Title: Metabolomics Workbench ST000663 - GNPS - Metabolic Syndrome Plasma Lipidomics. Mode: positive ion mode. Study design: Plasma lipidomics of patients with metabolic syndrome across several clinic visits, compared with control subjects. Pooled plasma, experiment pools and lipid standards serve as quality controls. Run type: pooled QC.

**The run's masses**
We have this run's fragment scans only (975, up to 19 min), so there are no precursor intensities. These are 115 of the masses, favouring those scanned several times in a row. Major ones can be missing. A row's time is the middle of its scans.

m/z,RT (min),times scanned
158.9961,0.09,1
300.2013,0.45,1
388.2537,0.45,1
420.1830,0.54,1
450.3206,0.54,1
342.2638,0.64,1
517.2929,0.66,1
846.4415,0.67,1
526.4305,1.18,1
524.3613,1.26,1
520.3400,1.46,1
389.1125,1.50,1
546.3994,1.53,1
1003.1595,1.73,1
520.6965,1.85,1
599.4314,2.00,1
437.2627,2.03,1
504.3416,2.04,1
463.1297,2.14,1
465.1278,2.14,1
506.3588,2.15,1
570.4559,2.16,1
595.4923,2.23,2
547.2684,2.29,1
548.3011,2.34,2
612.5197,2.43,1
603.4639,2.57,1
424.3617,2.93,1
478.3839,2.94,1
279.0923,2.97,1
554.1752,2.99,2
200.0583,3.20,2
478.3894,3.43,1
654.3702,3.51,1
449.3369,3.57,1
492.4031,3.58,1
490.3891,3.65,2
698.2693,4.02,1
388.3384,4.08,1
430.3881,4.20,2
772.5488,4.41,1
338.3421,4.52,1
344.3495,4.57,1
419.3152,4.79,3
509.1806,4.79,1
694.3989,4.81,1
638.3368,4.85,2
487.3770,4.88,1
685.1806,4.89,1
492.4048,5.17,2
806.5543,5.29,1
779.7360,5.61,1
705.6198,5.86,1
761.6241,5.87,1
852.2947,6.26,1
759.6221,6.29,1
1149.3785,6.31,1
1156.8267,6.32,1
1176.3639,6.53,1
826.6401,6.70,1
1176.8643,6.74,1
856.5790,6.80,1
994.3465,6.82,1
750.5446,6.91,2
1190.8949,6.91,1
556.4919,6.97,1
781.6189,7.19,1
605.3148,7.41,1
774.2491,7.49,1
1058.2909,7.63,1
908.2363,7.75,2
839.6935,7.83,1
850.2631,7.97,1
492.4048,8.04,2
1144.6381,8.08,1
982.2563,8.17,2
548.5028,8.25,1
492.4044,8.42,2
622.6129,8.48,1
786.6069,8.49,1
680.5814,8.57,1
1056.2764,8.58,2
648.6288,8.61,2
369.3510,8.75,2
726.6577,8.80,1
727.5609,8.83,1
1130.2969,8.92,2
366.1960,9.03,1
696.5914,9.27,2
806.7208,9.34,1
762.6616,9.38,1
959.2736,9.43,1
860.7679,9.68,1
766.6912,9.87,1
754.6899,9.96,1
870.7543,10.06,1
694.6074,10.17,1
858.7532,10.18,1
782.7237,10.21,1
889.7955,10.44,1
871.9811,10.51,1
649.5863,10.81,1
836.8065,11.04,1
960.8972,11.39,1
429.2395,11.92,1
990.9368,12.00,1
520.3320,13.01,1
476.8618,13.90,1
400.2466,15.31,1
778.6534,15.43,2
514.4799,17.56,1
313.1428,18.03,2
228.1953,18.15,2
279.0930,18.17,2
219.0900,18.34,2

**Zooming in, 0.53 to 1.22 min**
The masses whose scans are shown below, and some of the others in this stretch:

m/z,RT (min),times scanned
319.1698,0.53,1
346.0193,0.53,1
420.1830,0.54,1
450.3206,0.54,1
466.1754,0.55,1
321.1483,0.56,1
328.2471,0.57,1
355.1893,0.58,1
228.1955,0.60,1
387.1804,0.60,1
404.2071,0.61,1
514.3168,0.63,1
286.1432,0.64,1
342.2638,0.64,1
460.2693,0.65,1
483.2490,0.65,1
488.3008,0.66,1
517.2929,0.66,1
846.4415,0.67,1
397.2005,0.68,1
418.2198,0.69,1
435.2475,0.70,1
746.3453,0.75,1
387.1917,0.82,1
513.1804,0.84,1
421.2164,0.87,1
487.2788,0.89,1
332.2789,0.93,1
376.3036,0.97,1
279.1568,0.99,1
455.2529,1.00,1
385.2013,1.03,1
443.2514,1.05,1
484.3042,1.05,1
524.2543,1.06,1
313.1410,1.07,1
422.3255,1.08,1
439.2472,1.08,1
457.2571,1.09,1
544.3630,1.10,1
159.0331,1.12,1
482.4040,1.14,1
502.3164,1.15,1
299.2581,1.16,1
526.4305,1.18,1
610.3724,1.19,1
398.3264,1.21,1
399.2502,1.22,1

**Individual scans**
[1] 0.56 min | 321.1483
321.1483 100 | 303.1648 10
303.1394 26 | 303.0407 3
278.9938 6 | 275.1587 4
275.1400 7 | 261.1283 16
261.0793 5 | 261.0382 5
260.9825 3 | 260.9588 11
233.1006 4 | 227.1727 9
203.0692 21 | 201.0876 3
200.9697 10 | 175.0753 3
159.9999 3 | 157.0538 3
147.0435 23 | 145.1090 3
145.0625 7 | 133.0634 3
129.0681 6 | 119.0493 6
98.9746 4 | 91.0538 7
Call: Fragments: 303.1394 C21H19O2+, 203.0692 C12H11O3+, 147.0435 C9H7O2+. Best ion formula, uncertain: C21H21O3+.

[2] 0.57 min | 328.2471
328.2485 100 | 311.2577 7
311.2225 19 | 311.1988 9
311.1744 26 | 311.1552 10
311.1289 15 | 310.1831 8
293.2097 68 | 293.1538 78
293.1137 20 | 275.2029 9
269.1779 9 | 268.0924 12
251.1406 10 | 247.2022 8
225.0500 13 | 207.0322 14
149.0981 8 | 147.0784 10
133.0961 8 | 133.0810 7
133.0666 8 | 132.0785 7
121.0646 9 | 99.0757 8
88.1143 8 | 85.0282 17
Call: Fragment formulas: 311.2225 C18H31O4+, 293.2097 C18H29O3+, 121.0646 C8H9O+, 85.0282 C4H5O2+. Best ion formula, uncertain: C18H34NO4+.

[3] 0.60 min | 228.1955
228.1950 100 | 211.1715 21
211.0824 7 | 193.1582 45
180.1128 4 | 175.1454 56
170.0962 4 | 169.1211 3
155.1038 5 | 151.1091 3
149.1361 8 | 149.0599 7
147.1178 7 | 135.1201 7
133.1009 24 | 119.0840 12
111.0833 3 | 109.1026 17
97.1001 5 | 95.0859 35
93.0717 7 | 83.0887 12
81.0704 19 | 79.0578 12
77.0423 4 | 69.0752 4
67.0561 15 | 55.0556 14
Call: Composition C13H26NO2+; not identified further. A better scan would help confirm this.

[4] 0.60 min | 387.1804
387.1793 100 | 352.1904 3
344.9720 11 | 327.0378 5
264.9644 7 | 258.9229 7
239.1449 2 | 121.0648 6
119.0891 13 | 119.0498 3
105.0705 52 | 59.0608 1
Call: Fragments: 121.0648 C8H9O+, 119.0498 C8H7O+, 105.0705 C8H9+. Tentatively Cc1ccc(C2OC3COC(c4ccc(C)cc4)OC3C(C(O)CO)O2)cc1 or a related isomer (C22H26O6, [M+H]+).
Ranked candidates for C22H26O6 [M+H]+:
0.42 Cc1ccc(C2OC3COC(c4ccc(C)cc4)OC3C(C(O)CO)O2)cc1
0.23 Cc1cccc(C2OC3COC(c4cccc(C)c4)OC3C(C(O)CO)O2)c1
0.09 Cc1ccc(C2OC3COC(c4ccccc4C)OC3C(C(O)CO)O2)cc1
0.26 not listed

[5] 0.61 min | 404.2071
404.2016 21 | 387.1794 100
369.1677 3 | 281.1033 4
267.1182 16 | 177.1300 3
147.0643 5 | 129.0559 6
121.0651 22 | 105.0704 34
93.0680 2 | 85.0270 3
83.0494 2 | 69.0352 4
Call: Appears at about the same time as scan 4, and the two masses fit one molecule, C22H26O6, as [M+H]+ there and [M+NH4]+ here. So this ion is probably C22H30NO6+.
Ranked candidates for C22H26O6 [M+NH4]+:
0.47 Cc1ccc(C2OC3COC(c4ccc(C)cc4)OC3C(C(O)CO)O2)cc1
0.06 Cc1cccc(C2OC3COC(c4cccc(C)c4)OC3C(C(O)CO)O2)c1
0.05 Cc1ccccc1C1OC2COC(c3ccccc3C)OC2C(C(O)CO)O1
0.04 Cc1ccc(C2OCC(C3OC(c4ccc(C)cc4)OC3C(O)CO)O2)cc1
0.38 not listed

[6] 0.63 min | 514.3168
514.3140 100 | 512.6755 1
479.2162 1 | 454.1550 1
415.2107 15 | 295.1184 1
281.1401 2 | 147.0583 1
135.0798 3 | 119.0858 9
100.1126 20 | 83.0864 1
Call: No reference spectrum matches. Formula candidates: C30H44NO6+, score 0.56. If C30H44NO6+: fragment formulas: 415.2107 C24H31O6+, 135.0798 C9H11O+, 119.0858 C9H11+, 100.1126 C6H14N+.

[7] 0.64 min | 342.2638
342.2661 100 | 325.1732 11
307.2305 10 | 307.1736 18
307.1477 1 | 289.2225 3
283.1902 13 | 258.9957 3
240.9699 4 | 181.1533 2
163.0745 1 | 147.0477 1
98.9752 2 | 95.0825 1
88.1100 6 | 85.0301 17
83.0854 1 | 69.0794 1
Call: Best ion formula, uncertain: C19H36NO4+.

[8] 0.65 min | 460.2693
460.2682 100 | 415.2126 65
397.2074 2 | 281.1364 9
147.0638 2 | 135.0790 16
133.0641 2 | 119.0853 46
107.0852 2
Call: Best ion formula, uncertain: C26H38NO6+.

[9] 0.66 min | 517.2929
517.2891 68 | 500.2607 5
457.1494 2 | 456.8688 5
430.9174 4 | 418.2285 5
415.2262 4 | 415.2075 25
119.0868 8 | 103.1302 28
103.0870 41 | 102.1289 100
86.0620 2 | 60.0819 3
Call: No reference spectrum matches. Formula: undetermined. Small ions: 103.0870 C4H11N2O+, 102.1289 C6H16N+.

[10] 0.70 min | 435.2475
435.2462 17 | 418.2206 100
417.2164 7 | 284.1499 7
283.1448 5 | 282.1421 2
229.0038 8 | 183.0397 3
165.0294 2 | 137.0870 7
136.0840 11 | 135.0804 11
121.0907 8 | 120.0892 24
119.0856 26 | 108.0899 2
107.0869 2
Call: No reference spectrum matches. Formula: undetermined. Neutral losses: NH3 to 418.2206. Small ions: 119.0856 C9H11+.

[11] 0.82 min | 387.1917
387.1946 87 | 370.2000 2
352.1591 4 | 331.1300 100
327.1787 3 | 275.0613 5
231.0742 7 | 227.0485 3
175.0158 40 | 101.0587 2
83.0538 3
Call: Best ion formula, uncertain: C21H27N2O5+. A better scan would help confirm this.

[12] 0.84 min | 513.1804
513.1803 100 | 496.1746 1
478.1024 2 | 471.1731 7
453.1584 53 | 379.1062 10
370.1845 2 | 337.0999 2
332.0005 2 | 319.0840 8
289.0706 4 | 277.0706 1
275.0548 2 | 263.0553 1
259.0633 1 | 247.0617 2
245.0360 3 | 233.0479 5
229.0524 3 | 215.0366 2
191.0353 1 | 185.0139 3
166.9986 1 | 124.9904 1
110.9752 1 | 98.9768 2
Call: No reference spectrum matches. Formula: undetermined. Neutral losses: C2H2O to 471.1731, C2H4O2 to 453.1584.

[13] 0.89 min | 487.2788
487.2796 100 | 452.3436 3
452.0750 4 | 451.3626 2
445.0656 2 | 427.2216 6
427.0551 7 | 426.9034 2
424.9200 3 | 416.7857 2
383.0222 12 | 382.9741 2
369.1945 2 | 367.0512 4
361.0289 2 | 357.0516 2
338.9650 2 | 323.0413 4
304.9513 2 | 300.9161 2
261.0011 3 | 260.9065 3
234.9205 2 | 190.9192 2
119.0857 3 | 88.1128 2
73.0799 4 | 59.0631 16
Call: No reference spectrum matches. Formula: undetermined. Small ions: 119.0857 C9H11+, 88.1128 C5H14N+.

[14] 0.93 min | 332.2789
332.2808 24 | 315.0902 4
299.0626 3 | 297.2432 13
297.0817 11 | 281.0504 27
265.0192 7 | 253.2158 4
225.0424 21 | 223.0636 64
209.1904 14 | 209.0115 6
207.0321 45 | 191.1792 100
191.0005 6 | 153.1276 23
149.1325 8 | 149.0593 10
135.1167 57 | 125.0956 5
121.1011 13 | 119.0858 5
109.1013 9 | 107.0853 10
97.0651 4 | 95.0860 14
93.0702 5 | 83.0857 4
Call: Composition C18H38NO4+; not identified further. A better scan would help confirm this. Some main peaks are unassigned, so the spectrum may be mixed.

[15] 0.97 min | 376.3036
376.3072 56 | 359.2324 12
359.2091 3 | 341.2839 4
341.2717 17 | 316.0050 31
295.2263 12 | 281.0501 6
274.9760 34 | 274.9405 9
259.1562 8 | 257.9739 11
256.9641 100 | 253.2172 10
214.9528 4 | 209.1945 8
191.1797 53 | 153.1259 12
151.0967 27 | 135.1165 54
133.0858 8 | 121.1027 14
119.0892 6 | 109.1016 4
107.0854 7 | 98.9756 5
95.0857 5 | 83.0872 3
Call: Best ion formula, uncertain: C20H42NO5+. A better scan would help confirm this.

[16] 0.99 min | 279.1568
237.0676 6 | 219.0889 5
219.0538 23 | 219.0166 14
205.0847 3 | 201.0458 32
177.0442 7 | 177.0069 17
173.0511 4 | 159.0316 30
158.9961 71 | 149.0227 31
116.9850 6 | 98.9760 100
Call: Probably not a sample metabolite as such: calcium adduct ion, CaC10H27N2O4+.

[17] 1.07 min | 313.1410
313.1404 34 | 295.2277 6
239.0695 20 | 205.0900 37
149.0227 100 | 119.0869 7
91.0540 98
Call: Likely Benzyl butyl phthalate, CCCCOC(=O)c1ccccc1C(=O)OCc1ccccc1 or a close isomer (C19H20O4, [M+H]+). Likely class: Benzene and substituted derivatives.
Ranked candidates for C19H20O4 [M+H]+:
0.45 Benzyl butyl phthalate, CCCCOC(=O)c1ccccc1C(=O)OCc1ccccc1
0.55 not listed

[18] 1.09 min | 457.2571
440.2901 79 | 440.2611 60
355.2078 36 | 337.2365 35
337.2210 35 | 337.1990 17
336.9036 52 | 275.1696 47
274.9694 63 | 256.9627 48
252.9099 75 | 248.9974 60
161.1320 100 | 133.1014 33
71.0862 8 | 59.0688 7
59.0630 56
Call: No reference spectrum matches. Formula: undetermined. Small ions: 161.1320 C12H17+, 133.1014 C10H13+, 71.0862 C5H11+.

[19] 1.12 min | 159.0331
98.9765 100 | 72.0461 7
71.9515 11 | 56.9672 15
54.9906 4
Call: Likely inorganic or metal-containing ion.

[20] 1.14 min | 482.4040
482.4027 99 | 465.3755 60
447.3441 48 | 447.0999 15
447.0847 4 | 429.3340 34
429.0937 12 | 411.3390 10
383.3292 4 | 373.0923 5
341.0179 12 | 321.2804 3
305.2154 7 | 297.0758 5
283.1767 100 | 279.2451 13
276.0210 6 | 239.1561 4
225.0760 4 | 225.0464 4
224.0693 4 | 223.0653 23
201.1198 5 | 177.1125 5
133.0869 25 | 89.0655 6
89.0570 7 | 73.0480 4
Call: Composition C25H56NO7+; not identified further. A better scan would help confirm this.

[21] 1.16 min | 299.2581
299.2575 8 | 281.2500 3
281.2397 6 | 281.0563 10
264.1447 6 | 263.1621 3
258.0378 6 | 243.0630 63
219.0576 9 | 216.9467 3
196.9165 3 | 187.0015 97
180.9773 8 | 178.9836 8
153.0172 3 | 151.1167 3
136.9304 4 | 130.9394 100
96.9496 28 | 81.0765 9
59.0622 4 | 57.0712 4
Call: Composition C18H35O3+; not identified further. A better scan would help confirm this. Some main peaks are unassigned, so the spectrum may be mixed.

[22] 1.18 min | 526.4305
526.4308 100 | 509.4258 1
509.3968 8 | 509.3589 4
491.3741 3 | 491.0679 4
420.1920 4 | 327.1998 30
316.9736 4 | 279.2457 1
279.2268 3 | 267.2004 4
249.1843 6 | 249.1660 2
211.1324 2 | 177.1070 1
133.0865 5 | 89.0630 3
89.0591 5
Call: Best ion formula, uncertain: C27H60NO8+. The call may need more than this one scan.

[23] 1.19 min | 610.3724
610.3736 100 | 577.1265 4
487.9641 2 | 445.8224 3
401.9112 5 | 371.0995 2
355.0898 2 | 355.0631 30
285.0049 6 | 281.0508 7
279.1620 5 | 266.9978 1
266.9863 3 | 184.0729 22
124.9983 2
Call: Composition C29H57NO10P+; not identified further. A better scan would help confirm this.

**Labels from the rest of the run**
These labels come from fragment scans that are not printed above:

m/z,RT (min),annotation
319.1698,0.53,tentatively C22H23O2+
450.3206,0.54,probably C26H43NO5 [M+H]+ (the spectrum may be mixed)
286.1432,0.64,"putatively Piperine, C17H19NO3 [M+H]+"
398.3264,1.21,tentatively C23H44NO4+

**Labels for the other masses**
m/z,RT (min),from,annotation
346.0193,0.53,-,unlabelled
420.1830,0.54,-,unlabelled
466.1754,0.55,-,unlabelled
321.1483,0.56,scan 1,tentatively C21H21O3+
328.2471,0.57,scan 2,tentatively C18H34NO4+
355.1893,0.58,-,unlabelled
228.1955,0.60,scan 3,probably C13H26NO2+
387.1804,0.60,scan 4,"tentatively Cc1ccc(C2OC3COC(c4ccc(C)cc4)OC3C(C(O)CO)O2)cc1 or an isomer, C22H26O6 [M+H]+"
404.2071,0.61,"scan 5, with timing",probably [M+NH4]+ of the molecule that gives 387.1804 (C22H26O6)
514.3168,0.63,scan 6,unlabelled
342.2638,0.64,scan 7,tentatively C19H36NO4+
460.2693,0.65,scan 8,tentatively C26H38NO6+
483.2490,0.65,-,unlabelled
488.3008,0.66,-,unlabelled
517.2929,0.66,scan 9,unlabelled
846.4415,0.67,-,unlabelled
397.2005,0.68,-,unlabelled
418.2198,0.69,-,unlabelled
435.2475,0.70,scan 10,unlabelled
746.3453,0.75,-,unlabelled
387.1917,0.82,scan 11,tentatively C21H27N2O5+
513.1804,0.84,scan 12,unlabelled
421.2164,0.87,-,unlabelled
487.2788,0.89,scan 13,unlabelled
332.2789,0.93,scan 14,probably C18H38NO4+ (the spectrum may be mixed)
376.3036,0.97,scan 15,tentatively C20H42NO5+
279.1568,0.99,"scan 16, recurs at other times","probably a calcium adduct ion (perhaps background, or a peak's tail)"
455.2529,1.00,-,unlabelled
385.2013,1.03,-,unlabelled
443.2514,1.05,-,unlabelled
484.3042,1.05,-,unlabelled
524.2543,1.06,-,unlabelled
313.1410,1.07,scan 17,"likely Benzyl butyl phthalate or an isomer, C19H20O4 [M+H]+, usually a lab contaminant"
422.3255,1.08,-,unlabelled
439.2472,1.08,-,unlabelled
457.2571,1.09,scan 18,unlabelled
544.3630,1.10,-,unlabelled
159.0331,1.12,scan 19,probably an inorganic or metal-containing ion
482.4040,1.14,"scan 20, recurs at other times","probably C25H56NO7+ (perhaps background, or a peak's tail)"
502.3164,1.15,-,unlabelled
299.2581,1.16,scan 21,probably C18H35O3+ (the spectrum may be mixed)
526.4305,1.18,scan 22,tentatively C27H60NO8+
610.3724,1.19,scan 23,probably C29H57NO10P+
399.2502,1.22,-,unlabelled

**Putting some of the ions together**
- At 0.60 min, 2 masses probably come from one molecule, tentatively Cc1ccc(C2OC3COC(c4ccc(C)cc4)OC3C(C(O)CO)O2)cc1 or an isomer (C22H26O6): 387.1804 [M+H]+ and 404.2071 [M+NH4]+.